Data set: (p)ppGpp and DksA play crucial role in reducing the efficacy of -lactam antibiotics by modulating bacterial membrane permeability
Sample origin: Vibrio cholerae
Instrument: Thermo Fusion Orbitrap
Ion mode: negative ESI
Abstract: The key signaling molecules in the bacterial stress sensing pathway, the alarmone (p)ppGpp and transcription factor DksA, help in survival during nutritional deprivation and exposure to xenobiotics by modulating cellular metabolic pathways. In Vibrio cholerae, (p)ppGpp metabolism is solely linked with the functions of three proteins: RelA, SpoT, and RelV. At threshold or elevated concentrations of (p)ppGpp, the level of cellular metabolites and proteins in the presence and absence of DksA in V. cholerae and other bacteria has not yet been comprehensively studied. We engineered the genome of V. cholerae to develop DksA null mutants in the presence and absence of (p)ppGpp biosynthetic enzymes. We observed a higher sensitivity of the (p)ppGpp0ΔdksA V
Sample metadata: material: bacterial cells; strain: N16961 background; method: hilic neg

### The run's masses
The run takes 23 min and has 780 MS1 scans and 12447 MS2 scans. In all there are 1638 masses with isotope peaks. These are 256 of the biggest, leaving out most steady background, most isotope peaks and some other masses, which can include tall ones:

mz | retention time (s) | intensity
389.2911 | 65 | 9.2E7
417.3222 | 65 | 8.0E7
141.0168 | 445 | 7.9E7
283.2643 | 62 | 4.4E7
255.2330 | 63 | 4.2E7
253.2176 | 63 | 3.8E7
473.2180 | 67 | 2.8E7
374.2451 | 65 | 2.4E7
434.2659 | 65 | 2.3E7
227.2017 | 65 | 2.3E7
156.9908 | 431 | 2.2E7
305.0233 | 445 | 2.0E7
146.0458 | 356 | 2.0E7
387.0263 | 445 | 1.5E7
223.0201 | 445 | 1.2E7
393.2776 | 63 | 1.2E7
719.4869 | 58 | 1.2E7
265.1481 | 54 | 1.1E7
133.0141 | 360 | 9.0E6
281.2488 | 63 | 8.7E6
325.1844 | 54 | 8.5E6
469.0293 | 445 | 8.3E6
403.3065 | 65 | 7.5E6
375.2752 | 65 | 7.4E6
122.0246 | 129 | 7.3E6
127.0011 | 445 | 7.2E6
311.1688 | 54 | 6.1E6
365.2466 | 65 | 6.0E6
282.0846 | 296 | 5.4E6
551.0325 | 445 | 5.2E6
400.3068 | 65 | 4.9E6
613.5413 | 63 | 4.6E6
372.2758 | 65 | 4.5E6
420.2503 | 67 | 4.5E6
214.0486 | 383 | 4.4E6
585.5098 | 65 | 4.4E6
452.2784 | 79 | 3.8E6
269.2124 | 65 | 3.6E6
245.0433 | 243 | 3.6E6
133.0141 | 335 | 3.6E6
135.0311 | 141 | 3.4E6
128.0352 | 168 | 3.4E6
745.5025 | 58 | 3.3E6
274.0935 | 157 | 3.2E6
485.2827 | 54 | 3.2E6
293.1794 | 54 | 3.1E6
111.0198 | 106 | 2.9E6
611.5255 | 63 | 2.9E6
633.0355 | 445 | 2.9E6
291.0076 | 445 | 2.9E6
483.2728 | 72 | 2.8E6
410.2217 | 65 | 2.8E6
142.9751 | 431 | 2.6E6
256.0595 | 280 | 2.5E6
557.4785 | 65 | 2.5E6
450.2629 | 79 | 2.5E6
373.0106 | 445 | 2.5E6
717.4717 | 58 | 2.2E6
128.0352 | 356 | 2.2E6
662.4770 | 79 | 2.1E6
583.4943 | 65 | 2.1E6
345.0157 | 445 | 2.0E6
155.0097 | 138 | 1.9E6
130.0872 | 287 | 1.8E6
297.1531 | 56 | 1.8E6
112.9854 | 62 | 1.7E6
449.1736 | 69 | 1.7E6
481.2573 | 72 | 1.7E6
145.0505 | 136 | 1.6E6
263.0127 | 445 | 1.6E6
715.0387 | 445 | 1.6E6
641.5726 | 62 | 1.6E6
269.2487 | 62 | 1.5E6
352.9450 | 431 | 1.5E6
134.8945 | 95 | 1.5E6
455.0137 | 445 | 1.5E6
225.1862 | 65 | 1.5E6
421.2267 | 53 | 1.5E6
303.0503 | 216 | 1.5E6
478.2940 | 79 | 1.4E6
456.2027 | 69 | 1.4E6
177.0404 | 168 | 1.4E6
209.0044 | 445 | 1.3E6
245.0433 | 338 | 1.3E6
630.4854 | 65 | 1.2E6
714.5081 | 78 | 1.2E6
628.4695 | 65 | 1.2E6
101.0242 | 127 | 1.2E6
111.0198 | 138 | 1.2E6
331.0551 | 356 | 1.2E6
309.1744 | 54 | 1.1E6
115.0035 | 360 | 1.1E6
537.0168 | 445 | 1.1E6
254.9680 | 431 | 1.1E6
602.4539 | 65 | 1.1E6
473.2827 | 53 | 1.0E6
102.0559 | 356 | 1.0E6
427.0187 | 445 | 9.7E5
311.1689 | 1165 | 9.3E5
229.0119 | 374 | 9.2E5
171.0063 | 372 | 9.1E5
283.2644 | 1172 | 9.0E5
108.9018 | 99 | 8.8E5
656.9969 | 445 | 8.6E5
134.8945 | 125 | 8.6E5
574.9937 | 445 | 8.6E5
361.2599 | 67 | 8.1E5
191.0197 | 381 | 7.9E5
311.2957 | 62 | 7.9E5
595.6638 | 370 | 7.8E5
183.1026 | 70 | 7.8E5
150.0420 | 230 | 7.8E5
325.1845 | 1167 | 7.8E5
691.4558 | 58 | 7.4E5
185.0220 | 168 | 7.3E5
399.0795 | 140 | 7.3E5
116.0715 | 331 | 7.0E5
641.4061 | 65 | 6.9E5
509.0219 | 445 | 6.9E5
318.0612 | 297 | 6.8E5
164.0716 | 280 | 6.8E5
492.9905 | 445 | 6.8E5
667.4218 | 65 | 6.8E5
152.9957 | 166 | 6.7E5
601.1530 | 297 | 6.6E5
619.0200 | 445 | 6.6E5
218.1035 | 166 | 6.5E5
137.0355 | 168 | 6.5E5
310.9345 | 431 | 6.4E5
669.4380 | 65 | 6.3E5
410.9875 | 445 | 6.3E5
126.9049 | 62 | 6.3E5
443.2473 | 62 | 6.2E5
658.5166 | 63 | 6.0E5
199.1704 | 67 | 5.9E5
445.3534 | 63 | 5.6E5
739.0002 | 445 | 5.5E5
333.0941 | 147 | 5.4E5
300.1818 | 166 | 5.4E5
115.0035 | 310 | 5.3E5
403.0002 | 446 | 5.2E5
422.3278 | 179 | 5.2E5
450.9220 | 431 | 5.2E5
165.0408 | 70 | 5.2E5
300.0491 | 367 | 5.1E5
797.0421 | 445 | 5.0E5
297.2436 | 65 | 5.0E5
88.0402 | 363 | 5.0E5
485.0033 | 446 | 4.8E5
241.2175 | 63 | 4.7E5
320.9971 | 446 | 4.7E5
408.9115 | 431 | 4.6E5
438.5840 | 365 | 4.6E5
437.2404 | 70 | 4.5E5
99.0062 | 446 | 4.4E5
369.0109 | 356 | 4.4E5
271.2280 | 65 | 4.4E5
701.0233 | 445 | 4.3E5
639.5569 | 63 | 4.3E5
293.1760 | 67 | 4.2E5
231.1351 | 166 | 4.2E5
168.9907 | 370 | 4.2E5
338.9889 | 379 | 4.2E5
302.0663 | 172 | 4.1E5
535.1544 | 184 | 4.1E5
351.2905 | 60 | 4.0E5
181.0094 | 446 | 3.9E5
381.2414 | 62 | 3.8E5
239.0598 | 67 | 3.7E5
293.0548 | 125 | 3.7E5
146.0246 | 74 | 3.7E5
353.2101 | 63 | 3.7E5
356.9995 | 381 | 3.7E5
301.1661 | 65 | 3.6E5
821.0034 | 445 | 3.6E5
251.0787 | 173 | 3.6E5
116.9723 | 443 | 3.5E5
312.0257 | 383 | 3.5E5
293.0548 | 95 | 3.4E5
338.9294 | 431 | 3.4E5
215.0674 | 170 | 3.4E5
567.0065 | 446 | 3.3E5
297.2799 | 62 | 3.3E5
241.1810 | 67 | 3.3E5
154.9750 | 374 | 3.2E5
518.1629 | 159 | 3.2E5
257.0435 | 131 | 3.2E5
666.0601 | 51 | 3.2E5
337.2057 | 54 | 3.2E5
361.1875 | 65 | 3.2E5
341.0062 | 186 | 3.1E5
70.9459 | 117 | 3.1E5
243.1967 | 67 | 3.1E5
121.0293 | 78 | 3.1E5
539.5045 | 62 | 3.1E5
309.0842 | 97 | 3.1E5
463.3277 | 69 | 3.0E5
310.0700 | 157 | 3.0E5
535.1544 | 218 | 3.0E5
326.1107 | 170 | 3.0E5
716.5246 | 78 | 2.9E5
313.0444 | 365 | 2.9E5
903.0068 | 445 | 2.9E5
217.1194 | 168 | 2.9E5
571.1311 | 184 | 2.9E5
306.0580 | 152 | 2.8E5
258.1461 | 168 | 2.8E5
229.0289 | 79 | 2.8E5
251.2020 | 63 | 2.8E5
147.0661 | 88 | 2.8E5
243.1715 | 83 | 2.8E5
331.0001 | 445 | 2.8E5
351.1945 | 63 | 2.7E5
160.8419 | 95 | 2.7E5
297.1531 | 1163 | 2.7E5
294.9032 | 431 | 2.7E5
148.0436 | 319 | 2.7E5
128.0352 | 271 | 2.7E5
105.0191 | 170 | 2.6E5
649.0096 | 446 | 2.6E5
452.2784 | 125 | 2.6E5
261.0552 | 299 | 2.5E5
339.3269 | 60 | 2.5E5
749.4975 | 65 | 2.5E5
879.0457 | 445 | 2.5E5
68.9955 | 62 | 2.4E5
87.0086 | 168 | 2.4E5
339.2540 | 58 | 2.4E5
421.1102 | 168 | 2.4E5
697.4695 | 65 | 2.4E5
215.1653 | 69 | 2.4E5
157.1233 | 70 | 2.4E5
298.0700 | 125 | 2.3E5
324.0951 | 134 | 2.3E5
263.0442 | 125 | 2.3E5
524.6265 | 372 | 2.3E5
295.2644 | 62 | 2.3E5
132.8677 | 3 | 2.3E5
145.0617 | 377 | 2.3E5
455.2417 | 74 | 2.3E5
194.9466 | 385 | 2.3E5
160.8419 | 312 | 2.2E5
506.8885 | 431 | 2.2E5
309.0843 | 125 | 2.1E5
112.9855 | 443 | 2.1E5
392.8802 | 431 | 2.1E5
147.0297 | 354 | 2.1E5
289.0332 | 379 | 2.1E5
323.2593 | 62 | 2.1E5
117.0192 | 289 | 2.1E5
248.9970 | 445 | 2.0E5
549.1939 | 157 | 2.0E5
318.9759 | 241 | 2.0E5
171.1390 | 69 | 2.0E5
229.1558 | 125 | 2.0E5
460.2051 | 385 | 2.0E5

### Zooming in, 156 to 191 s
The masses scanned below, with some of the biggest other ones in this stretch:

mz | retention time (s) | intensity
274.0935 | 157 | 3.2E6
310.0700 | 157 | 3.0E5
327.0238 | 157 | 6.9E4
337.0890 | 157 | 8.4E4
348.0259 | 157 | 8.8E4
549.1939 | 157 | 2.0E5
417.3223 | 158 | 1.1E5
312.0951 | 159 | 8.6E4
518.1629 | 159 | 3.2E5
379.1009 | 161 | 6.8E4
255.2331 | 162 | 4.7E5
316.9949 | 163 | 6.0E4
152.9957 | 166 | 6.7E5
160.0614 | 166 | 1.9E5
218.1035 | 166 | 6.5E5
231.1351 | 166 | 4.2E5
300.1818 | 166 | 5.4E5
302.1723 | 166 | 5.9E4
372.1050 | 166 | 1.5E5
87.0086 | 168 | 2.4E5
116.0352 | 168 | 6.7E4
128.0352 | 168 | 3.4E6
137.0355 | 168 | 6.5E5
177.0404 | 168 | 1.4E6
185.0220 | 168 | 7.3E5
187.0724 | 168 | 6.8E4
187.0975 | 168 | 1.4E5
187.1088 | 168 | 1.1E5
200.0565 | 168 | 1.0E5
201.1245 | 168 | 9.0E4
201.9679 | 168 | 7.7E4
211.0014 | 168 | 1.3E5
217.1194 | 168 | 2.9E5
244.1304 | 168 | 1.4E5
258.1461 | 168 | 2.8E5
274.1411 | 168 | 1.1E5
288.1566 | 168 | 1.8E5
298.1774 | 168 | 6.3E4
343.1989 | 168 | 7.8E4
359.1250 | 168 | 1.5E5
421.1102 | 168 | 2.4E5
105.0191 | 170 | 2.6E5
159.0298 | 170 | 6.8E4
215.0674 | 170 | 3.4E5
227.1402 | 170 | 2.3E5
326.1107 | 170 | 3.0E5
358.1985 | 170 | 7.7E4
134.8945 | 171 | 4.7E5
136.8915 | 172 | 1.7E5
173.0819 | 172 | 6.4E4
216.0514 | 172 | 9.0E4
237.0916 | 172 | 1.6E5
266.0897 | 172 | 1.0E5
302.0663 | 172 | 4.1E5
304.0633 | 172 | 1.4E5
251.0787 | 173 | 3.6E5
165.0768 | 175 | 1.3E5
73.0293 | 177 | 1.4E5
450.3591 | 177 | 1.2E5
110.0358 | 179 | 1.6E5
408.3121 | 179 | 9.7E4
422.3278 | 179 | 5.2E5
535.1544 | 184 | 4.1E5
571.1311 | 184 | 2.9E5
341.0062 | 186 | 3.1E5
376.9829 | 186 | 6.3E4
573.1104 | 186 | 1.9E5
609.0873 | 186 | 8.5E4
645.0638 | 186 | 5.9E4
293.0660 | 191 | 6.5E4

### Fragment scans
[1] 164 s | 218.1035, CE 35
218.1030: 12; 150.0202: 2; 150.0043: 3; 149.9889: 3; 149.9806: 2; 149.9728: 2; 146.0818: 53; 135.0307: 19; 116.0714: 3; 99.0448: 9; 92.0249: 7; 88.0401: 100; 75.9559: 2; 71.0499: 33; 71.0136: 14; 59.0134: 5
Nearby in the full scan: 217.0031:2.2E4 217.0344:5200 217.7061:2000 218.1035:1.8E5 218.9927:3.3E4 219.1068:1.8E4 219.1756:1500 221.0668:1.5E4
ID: The ion is C9H16NO5-.
Assigned peaks:
- 59.0134 C2H3O2-
- 71.0136 C3H3O2-
- 71.0499 C4H7O-
- 88.0401 C3H6NO2-
- 99.0448 C5H7O2-
- 146.0818 C6H12NO3-
- 218.1030 C9H16NO5- precursor

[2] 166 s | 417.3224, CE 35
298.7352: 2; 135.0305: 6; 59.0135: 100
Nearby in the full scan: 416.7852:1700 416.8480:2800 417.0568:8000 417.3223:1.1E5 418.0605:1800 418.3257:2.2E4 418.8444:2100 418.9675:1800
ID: The ion is C23H45O6-.
Assigned peaks:
- 59.0135 C2H3O2-

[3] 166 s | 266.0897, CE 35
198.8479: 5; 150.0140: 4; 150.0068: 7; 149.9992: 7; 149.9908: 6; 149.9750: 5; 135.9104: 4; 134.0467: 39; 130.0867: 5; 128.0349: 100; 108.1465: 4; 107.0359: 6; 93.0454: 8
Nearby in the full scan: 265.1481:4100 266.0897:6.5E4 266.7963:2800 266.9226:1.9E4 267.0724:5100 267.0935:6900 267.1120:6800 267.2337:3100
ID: Ion C10H12N5O4-, likely [M-H]- of C10H13N5O4; structure open.
Ranked candidates for C10H13N5O4 [M-H]-:
- 0.19 Adenosine, Nc1ncnc2c1ncn2C1OC(CO)C(O)C1O
- 0.81 none of these
Assigned peaks:
- 93.0454 C5H5N2-
- 107.0359 C4H3N4-
- 128.0349 C5H6NO3-
- 134.0467 C5H4N5-

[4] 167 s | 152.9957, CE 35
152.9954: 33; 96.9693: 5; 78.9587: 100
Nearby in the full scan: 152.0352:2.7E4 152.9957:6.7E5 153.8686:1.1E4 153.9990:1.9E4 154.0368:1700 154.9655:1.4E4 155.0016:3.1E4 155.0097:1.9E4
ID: Likely inorganic or metal-containing ion.

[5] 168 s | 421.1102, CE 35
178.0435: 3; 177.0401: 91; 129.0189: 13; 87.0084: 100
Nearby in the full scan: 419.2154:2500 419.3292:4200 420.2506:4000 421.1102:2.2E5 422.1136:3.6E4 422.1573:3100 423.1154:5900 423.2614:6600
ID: No confident formula. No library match.

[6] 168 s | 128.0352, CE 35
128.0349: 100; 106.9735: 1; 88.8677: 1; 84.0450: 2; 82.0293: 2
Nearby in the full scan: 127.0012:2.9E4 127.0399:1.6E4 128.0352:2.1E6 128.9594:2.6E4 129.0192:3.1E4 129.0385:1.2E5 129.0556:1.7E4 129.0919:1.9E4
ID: The ion is C5H6NO3-.
Assigned peaks:
- 82.0293 C4H4NO-
- 84.0450 C4H6NO-
- 128.0349 C5H6NO3- precursor

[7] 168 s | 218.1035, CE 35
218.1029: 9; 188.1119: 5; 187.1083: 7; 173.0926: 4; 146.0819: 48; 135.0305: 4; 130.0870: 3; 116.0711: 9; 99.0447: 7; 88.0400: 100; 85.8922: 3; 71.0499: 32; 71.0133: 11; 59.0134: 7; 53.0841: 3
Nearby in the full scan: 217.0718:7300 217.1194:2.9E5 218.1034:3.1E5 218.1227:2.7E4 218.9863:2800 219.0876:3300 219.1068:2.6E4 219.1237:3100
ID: C9H17NO5, seen as [M-H]-. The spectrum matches pantothenic acid, CC(C)(CO)C(O)C(=O)NCCC(=O)O (MSI level 2).
Assigned peaks:
- 59.0134 C2H3O2- acetate or sugar cross-ring ion
- 71.0133 C3H3O2-
- 71.0499 C4H7O- from *C(C)(C)CO
- 88.0400 C3H6NO2-
- 99.0447 C5H7O2-
- 116.0711 C5H10NO2-
- 146.0819 C6H12NO3- from *NC(=O)C(O)C(C)(C)CO
- 218.1029 C9H16NO5- precursor

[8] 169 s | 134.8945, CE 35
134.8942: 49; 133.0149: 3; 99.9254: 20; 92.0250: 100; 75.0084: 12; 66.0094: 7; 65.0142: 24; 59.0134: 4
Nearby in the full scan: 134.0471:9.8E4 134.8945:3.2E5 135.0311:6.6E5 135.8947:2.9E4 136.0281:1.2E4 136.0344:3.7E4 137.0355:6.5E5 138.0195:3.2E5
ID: No confident formula. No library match. The spectrum may be mixed.

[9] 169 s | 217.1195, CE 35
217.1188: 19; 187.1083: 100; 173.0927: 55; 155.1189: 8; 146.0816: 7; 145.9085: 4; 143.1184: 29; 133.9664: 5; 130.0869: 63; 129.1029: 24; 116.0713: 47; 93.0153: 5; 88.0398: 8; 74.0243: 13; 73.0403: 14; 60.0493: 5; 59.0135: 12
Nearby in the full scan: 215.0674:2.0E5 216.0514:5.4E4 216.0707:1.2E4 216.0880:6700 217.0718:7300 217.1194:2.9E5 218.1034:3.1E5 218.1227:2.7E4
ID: The ion is C9H17N2O4-. Class: Carboxylic acids and derivatives.
Assigned peaks:
- 59.0135 C2H3O2-
- 73.0403 C2H5N2O-
- 74.0243 C2H4NO2-
- 88.0398 C3H6NO2-
- 116.0713 C5H10NO2-
- 129.1029 C6H13N2O-
- 130.0869 C6H12NO2-
- 143.1184 C7H15N2O-
- 146.0816 C6H12NO3-
- 155.1189 C8H15N2O-
- 173.0927 C7H13N2O3-
- 187.1083 C8H15N2O3-
- 217.1188 C9H17N2O4- precursor

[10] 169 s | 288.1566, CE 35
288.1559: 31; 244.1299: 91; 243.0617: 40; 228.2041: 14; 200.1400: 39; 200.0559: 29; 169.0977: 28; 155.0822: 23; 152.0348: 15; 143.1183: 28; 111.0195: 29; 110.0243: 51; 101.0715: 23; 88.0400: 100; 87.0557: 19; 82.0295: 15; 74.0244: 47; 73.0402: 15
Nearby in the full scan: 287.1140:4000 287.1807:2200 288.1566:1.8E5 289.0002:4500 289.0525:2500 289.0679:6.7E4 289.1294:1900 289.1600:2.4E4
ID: Ion C12H22N3O5-, likely [M-H]- of C12H23N3O5; structure open.
Assigned peaks:
- 73.0402 C2H5N2O-
- 74.0244 C2H4NO2-
- 82.0295 C4H4NO-
- 87.0557 C3H7N2O-
- 88.0400 C3H6NO2-
- 101.0715 C4H9N2O-
- 110.0243 C5H4NO2-
- 111.0195 C4H3N2O2-
- 143.1183 C7H15N2O-
- 152.0348 C7H6NO3-
- 155.0822 C7H11N2O2-
- 169.0977 C8H13N2O2-
- 200.0559 C8H10NO5-
- 200.1400 C9H18N3O2-
- 244.1299 C10H18N3O4-
- 288.1559 C12H22N3O5- precursor

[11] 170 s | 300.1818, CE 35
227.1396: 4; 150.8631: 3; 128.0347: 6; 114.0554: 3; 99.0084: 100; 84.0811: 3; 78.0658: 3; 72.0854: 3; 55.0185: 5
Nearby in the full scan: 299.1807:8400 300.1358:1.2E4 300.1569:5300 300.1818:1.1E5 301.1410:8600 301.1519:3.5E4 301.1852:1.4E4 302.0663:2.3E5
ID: The ion is C15H26NO5-.
Assigned peaks:
- 55.0185 C3H3O-
- 99.0084 C4H3O3-
- 128.0347 C5H6NO3-

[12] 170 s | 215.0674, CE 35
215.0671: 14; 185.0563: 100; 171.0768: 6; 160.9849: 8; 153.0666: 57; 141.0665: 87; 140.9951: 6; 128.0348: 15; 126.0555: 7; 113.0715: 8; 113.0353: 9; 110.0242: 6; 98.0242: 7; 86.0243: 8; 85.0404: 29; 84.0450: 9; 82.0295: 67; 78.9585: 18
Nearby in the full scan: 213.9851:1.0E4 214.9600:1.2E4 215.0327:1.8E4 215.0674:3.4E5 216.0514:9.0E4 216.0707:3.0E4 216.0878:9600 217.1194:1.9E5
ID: [M-H]- of C8H12N2O5; a weak lead is O=C1CCC(C(=O)NC(CO)C(=O)O)N1 or something close to it. Class: Carboxylic acids and derivatives.
Assigned peaks:
- 82.0295 C4H4NO-
- 84.0450 C4H6NO-
- 85.0404 C3H5N2O-
- 86.0243 C3H4NO2-
- 98.0242 C4H4NO2-
- 110.0242 C5H4NO2-
- 113.0353 C4H5N2O2-
- 113.0715 C5H9N2O-
- 126.0555 C6H8NO2-
- 128.0348 C5H6NO3-
- 141.0665 C6H9N2O2-
- 153.0666 C7H9N2O2-
- 171.0768 C7H11N2O3-
- 185.0563 C7H9N2O4-
- 215.0671 C8H11N2O5- precursor

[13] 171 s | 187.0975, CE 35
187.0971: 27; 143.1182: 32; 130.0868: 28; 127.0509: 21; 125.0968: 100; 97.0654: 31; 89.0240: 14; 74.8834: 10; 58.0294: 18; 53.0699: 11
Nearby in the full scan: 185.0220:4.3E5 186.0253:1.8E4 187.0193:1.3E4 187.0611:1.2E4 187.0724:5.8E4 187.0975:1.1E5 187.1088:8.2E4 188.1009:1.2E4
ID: Tentatively Azelaic acid, O=C(O)CCCCCCCC(=O)O (C9H16O4, [M-H]-). The spectrum may be mixed.
Ranked candidates for C9H16O4 [M-H]-:
- 0.56 Azelaic acid, O=C(O)CCCCCCCC(=O)O
- 0.44 none of these
Assigned peaks:
- 89.0240 C3H5O3-
- 97.0654 C6H9O-
- 125.0968 C8H13O-
- 187.0971 C9H15O4- precursor

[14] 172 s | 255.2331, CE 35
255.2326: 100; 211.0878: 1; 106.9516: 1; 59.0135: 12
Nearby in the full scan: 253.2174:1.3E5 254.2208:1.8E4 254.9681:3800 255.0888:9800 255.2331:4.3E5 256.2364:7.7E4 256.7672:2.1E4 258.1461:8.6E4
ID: Ion C16H31O2-, likely [M-H]- of C16H32O2; structure open.
Ranked candidates for C16H32O2 [M-H]-:
- 0.09 tetradecan-2-yl acetate, CCCCCCCCCCCCC(C)OC(C)=O
- 0.07 tetradecan-6-yl acetate, CCCCCCCCC(CCCCC)OC(C)=O
- 0.07 Tetradecyl acetate, CCCCCCCCCCCCCCOC(C)=O
- 0.07 tetradecan-7-yl acetate, CCCCCCCC(CCCCCC)OC(C)=O
- 0.70 none of these
Assigned peaks:
- 59.0135 C2H3O2-
- 255.2326 C16H31O2- precursor

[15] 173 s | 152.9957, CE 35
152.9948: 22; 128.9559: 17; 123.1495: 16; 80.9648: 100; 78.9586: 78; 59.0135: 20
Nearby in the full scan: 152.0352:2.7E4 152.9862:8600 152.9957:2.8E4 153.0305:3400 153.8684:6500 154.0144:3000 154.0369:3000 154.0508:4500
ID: The ion is C3H6O5P-. A better scan would help confirm this. Much of the strong signal is not assigned to this ion.

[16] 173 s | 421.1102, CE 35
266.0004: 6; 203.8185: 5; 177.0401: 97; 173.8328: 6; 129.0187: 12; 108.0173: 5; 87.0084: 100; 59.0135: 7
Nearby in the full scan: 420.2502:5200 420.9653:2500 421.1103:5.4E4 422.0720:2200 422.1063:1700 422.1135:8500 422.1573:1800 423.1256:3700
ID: No confident formula. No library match.

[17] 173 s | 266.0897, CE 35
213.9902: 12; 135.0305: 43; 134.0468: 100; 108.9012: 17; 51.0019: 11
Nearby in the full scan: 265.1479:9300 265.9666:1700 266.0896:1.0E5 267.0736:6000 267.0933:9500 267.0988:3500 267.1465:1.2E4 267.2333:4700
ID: [M-H]- of C10H13N5O4; a weak lead is Adenosine, Nc1ncnc2c1ncn2C1OC(CO)C(O)C1O or something close to it.
Ranked candidates for C10H13N5O4 [M-H]-:
- 0.32 Adenosine, Nc1ncnc2c1ncn2C1OC(CO)C(O)C1O
- 0.07 2-(hydroxymethyl)-5-(2-imino-1H-purin-9-yl)oxolane-3,4-diol, N=c1nc2c(c[nH]1)ncn2C1OC(CO)C(O)C1O
- 0.04 Nc1nncc2c1ncn2C1OC(CO)C(O)C1O
- 0.03 Nc1cnnc2c1ncn2C1OC(CO)C(O)C1O
- 0.03 Nc1ncnc2cn(C3OC(CO)C(O)C3O)nc12
- 0.51 none of these
Assigned peaks:
- 134.0468 C5H4N5-
- 135.0305 C5H3N4O-

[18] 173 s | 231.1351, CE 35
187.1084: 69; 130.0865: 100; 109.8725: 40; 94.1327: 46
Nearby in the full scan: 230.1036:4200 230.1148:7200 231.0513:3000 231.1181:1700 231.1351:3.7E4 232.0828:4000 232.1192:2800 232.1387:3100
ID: Ion C10H19N2O4-, likely [M-H]- of C10H20N2O4; structure open. Class: Carboxylic acids and derivatives.
Ranked candidates for C10H20N2O4 [M-H]-:
- 0.28 Threonylleucine, CC(C)CC(NC(=O)C(N)C(C)O)C(=O)O
- 0.15 Thr-Ile, CCC(C)C(NC(=O)C(N)C(C)O)C(=O)O
- 0.57 none of these
Assigned peaks:
- 130.0865 C6H12NO2-
- 187.1084 C8H15N2O3-

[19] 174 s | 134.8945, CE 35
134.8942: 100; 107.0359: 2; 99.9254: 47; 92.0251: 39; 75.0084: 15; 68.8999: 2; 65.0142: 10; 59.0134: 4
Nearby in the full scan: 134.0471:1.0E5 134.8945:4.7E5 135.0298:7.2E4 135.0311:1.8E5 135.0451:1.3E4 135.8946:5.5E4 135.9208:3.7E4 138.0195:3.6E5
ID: No confident formula. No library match.

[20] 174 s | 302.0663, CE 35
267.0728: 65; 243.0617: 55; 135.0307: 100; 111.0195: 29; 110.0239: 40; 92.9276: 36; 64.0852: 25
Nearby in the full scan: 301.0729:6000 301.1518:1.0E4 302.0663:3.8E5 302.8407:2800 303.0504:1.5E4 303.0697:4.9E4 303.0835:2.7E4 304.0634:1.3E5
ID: Appears at about the same time as scan 17, and together they fit one molecule, C10H13N5O4, as [M-H]- there and [M+Cl]- here. That would make the ion C10H13ClN5O4-.

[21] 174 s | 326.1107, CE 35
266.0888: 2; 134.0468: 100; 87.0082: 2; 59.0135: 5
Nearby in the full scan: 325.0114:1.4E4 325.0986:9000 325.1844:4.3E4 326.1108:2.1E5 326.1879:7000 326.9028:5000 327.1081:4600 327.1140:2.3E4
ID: Likely Adenosine, Nc1ncnc2c1ncn2C1OC(CO)C(O)C1O (C10H13N5O4, [M+CH3COO]-). Class: Purine nucleosides.
Ranked candidates for C10H13N5O4 [M+CH3COO]-:
- 0.72 Adenosine, Nc1ncnc2c1ncn2C1OC(CO)C(O)C1O
- 0.28 none of these
Assigned peaks:
- 59.0135 C2H3O2-
- 134.0468 C5H4N5- deprotonated adenine

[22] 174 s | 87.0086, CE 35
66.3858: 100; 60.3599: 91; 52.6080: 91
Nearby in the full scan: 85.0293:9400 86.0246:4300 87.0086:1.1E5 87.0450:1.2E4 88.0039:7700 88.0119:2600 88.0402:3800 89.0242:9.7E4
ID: The ion is C3H3O3-. May be an in-source fragment. Much of the strong signal is not assigned to this ion.

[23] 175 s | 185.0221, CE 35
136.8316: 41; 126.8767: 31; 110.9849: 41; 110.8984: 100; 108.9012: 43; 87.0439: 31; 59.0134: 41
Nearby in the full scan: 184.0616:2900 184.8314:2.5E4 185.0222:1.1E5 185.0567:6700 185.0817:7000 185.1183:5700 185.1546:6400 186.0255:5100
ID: Likely inorganic or metal-containing ion.

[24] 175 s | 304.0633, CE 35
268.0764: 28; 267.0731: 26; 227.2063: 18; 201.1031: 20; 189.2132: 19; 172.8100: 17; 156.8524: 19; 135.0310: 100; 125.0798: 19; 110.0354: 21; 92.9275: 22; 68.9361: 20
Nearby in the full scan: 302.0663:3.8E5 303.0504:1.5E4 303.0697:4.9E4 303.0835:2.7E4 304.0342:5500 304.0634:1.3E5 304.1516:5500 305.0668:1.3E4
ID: Best ion formula, uncertain: C10H13ClN5O4-. The selected precursor is its M+2 isotope peak.

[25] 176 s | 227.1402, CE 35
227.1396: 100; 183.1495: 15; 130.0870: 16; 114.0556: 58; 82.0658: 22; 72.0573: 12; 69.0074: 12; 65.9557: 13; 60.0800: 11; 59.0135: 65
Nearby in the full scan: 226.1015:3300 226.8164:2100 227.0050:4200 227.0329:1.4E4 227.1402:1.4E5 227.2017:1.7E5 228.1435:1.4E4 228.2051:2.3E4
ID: Ion C11H19N2O3-, likely [M-H]- of C11H20N2O3; structure open. A better scan would help confirm this. The spectrum may be mixed.
Ranked candidates for C11H20N2O3 [M-H]-:
- 0.05 Leucylproline, CC(C)CC(N)C(=O)N1CCCC1C(=O)O
- 0.05 H-Ile-Pro-OH, CCC(C)C(N)C(=O)N1CCCC1C(=O)O
- 0.04 CC1(O)CC2(C)N(O)C3CCCCC3N2O1
- 0.86 none of these
Assigned peaks:
- 59.0135 C2H3O2-
- 82.0658 C5H8N-
- 114.0556 C5H8NO2-
- 130.0870 C6H12NO2-
- 183.1495 C10H19N2O-
- 227.1396 C11H19N2O3- precursor

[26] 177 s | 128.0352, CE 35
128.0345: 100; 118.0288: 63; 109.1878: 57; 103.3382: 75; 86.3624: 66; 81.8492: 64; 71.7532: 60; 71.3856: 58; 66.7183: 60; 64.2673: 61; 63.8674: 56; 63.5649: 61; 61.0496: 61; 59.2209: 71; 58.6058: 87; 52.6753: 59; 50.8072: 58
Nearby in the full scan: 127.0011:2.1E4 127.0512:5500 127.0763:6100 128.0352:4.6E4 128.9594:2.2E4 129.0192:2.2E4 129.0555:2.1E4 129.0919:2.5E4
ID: The ion is C5H6NO3-. A better scan would help confirm this. Much of the strong signal is not assigned to this ion.

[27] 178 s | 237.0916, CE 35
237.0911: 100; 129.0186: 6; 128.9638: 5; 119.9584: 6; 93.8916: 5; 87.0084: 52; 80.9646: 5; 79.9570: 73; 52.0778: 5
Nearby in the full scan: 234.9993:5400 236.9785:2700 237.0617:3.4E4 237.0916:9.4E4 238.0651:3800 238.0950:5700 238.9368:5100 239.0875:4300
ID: [M-H]- of C8H18N2O4S; a weak lead is 4-(2-Hydroxyethyl)-1-piperazineethanesulfonic acid, O=S(=O)(O)CCN1CCN(CCO)CC1 or something close to it.
Ranked candidates for C8H18N2O4S [M-H]-:
- 0.29 4-(2-Hydroxyethyl)-1-piperazineethanesulfonic acid, O=S(=O)(O)CCN1CCN(CCO)CC1
- 0.71 none of these
Assigned peaks:
- 80.9646 HO3S-
- 87.0084 C3H3O3-
- 128.9638 C4HO3S-
- 129.0186 C5H5O4-
- 237.0911 C8H17N2O4S- precursor

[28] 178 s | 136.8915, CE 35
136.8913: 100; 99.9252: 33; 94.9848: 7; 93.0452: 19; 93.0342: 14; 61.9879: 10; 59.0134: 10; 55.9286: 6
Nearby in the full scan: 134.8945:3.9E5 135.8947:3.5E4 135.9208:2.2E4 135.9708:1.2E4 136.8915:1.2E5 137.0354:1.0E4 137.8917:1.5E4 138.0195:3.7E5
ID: No confident formula. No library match.

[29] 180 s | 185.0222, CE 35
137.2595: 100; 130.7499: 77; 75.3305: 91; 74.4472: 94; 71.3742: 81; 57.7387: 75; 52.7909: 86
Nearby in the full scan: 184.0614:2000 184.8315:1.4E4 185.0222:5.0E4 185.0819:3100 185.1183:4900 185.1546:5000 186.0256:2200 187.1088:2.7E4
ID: The ion is C4H10O6P-. A better scan would help confirm this. Much of the strong signal is not assigned to this ion.

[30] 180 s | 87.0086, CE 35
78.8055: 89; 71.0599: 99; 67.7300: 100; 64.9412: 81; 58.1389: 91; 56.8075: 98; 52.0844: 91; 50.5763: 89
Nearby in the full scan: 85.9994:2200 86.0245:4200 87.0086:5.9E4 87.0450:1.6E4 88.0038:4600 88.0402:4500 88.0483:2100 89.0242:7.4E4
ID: Best ion formula, uncertain: C3H3O3-. May be an in-source fragment. Much of the strong signal is not assigned to this ion.

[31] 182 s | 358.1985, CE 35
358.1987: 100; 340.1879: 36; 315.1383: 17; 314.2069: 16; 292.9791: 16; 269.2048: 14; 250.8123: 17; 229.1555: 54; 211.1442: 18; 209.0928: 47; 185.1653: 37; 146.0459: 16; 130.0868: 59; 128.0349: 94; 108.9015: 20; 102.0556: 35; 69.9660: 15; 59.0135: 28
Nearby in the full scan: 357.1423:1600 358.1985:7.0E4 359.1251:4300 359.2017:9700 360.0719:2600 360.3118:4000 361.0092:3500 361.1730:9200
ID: Best ion formula, uncertain: C16H28N3O6-.
Ranked candidates for C16H29N3O6 [M-H]-:
- 0.17 Leu-Val-Glu, CC(C)CC(N)C(=O)NC(C(=O)NC(CCC(=O)O)C(=O)O)C(C)C
- 0.15 Ile-Val-Glu, CCC(C)C(N)C(=O)NC(C(=O)NC(CCC(=O)O)C(=O)O)C(C)C
- 0.08 Val-Leu-Glu, CC(C)CC(NC(=O)C(N)C(C)C)C(=O)NC(CCC(=O)O)C(=O)O
- 0.08 Glu-Val-Leu, CC(C)CC(NC(=O)C(NC(=O)C(N)CCC(=O)O)C(C)C)C(=O)O
- 0.07 Val-Ile-Glu, CCC(C)C(NC(=O)C(N)C(C)C)C(=O)NC(CCC(=O)O)C(=O)O
- 0.45 none of these
Assigned peaks:
- 59.0135 C2H3O2-
- 102.0556 C4H8NO2-
- 128.0349 C5H6NO3-
- 130.0868 C6H12NO2-
- 146.0459 C5H8NO4-
- 185.1653 C10H21N2O-
- 209.0928 C10H13N2O3-
- 211.1442 C11H19N2O2-
- 229.1555 C11H21N2O3-
- 314.2069 C15H28N3O4-
- 358.1987 C16H28N3O6- precursor

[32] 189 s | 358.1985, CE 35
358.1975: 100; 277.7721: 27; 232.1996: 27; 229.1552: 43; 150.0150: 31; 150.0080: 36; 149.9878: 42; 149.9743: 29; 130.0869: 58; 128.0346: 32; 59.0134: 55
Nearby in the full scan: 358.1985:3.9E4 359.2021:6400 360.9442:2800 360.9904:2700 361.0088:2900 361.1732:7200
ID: Ion C16H28N3O6-, likely [M-H]- of C16H29N3O6; structure open. Class: Carboxylic acids and derivatives. A better scan would help confirm this.
Ranked candidates for C16H29N3O6 [M-H]-:
- 0.09 Glu-Val-Ile, CCC(C)C(NC(=O)C(NC(=O)C(N)CCC(=O)O)C(C)C)C(=O)O
- 0.09 Glu-Val-Leu, CC(C)CC(NC(=O)C(NC(=O)C(N)CCC(=O)O)C(C)C)C(=O)O
- 0.82 none of these
Assigned peaks:
- 59.0134 C2H3O2-
- 128.0346 C5H6NO3-
- 130.0869 C6H12NO2-
- 229.1552 C11H21N2O3-
- 358.1975 C16H28N3O6- precursor

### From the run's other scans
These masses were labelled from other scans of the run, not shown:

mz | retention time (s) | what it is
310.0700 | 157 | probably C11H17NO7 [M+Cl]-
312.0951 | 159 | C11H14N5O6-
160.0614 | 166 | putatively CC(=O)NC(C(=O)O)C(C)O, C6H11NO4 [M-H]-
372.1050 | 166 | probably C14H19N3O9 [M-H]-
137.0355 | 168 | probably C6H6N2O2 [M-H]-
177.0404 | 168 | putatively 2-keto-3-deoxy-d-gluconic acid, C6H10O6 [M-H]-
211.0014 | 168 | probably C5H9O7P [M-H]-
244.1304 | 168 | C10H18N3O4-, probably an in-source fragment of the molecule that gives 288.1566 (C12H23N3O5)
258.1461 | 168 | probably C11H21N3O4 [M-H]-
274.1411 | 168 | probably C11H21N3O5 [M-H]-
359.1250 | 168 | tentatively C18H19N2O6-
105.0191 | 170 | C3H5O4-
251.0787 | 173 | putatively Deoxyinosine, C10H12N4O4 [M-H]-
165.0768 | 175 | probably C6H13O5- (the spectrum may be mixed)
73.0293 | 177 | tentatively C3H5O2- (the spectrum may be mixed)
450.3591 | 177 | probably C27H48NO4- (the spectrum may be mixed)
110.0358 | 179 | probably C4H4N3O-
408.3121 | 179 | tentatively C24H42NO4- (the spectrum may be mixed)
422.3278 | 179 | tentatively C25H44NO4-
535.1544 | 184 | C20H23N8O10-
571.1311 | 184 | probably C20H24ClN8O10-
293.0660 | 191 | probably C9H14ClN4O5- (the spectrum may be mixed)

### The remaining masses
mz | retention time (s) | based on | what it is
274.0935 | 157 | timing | probably [M-H]- of the molecule that gives 310.0700 (C11H17NO7)
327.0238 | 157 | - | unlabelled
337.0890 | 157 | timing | probably [M+NO3]- of the molecule that gives 310.0700 (C11H17NO7)
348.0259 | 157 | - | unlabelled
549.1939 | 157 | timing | probably [2M-H]- of the molecule that gives 310.0700 (C11H17NO7)
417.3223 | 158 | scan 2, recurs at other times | C23H45O6- (perhaps background, or a peak's tail)
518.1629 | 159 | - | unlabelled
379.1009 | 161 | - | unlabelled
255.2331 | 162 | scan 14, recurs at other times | probably C16H32O2 [M-H]- (perhaps background, or a peak's tail)
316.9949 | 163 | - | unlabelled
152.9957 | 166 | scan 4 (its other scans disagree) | probably an inorganic or metal-containing ion
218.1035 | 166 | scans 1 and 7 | putatively pantothenic acid, C9H17NO5 [M-H]-
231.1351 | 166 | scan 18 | probably C10H20N2O4 [M-H]-
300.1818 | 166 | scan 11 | C15H26NO5-
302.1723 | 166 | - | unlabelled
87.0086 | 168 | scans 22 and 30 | probably C3H3O3- (the spectrum may be mixed)
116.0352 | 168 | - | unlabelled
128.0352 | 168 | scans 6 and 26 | C5H6NO3-
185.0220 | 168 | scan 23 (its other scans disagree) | probably an inorganic or metal-containing ion
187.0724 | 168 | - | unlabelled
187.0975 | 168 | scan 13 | tentatively Azelaic acid, C9H16O4 [M-H]- (the spectrum may be mixed)
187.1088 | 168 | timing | probably an in-source fragment of the molecule that gives 231.1351 (C10H20N2O4)
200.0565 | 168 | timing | probably an in-source fragment of the molecule that gives 288.1566 (C12H23N3O5)
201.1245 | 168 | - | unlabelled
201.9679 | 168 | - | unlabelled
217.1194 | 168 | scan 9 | C9H17N2O4-
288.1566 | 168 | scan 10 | probably C12H23N3O5 [M-H]-
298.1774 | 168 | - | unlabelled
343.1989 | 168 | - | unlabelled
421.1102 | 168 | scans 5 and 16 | unlabelled
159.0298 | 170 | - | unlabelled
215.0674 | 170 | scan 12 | tentatively O=C1CCC(C(=O)NC(CO)C(=O)O)N1 or an isomer, C8H12N2O5 [M-H]-
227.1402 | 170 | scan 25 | probably C11H20N2O3 [M-H]- (the spectrum may be mixed)
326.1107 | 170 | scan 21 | likely Adenosine, C10H13N5O4 [M+CH3COO]-
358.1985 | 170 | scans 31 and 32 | probably C16H29N3O6 [M-H]-
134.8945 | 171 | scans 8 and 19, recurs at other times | unlabelled (perhaps background, or a peak's tail)
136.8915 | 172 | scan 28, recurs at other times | unlabelled (perhaps background, or a peak's tail)
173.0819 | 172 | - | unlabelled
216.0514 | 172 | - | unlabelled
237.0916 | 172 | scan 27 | tentatively 4-(2-Hydroxyethyl)-1-piperazineethanesulfonic acid or an isomer, C8H18N2O4S [M-H]-, usually a lab contaminant
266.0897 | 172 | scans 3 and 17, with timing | probably [M-H]- of the molecule that gives 326.1107 (likely Adenosine)
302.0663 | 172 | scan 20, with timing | probably [M+Cl]- of the molecule that gives 326.1107 (likely Adenosine)
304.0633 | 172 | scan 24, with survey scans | probably an isotope peak of 302.0663
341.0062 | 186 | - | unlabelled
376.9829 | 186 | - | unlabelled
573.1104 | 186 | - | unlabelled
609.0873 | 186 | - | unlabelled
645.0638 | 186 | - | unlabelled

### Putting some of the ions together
- At 157 s, 4 masses probably come from one molecule, C11H17NO7: 310.0700 [M+Cl]-, 274.0935 [M-H]-, 337.0890 [M+NO3]- and 549.1939 [2M-H]-.
- At 166 s, 2 masses probably come from one molecule, C10H20N2O4: 231.1351 [M-H]- and 187.1088 fragment.
- At 168 s, 3 masses probably come from one molecule, C12H23N3O5: 288.1566 [M-H]-, 200.0565 fragment and 244.1304 fragment.
- At 170 s, 3 masses probably come from one molecule, likely Adenosine (C10H13N5O4): 326.1107 [M+CH3COO]-, 266.0897 [M-H]- and 302.0663 [M+Cl]-.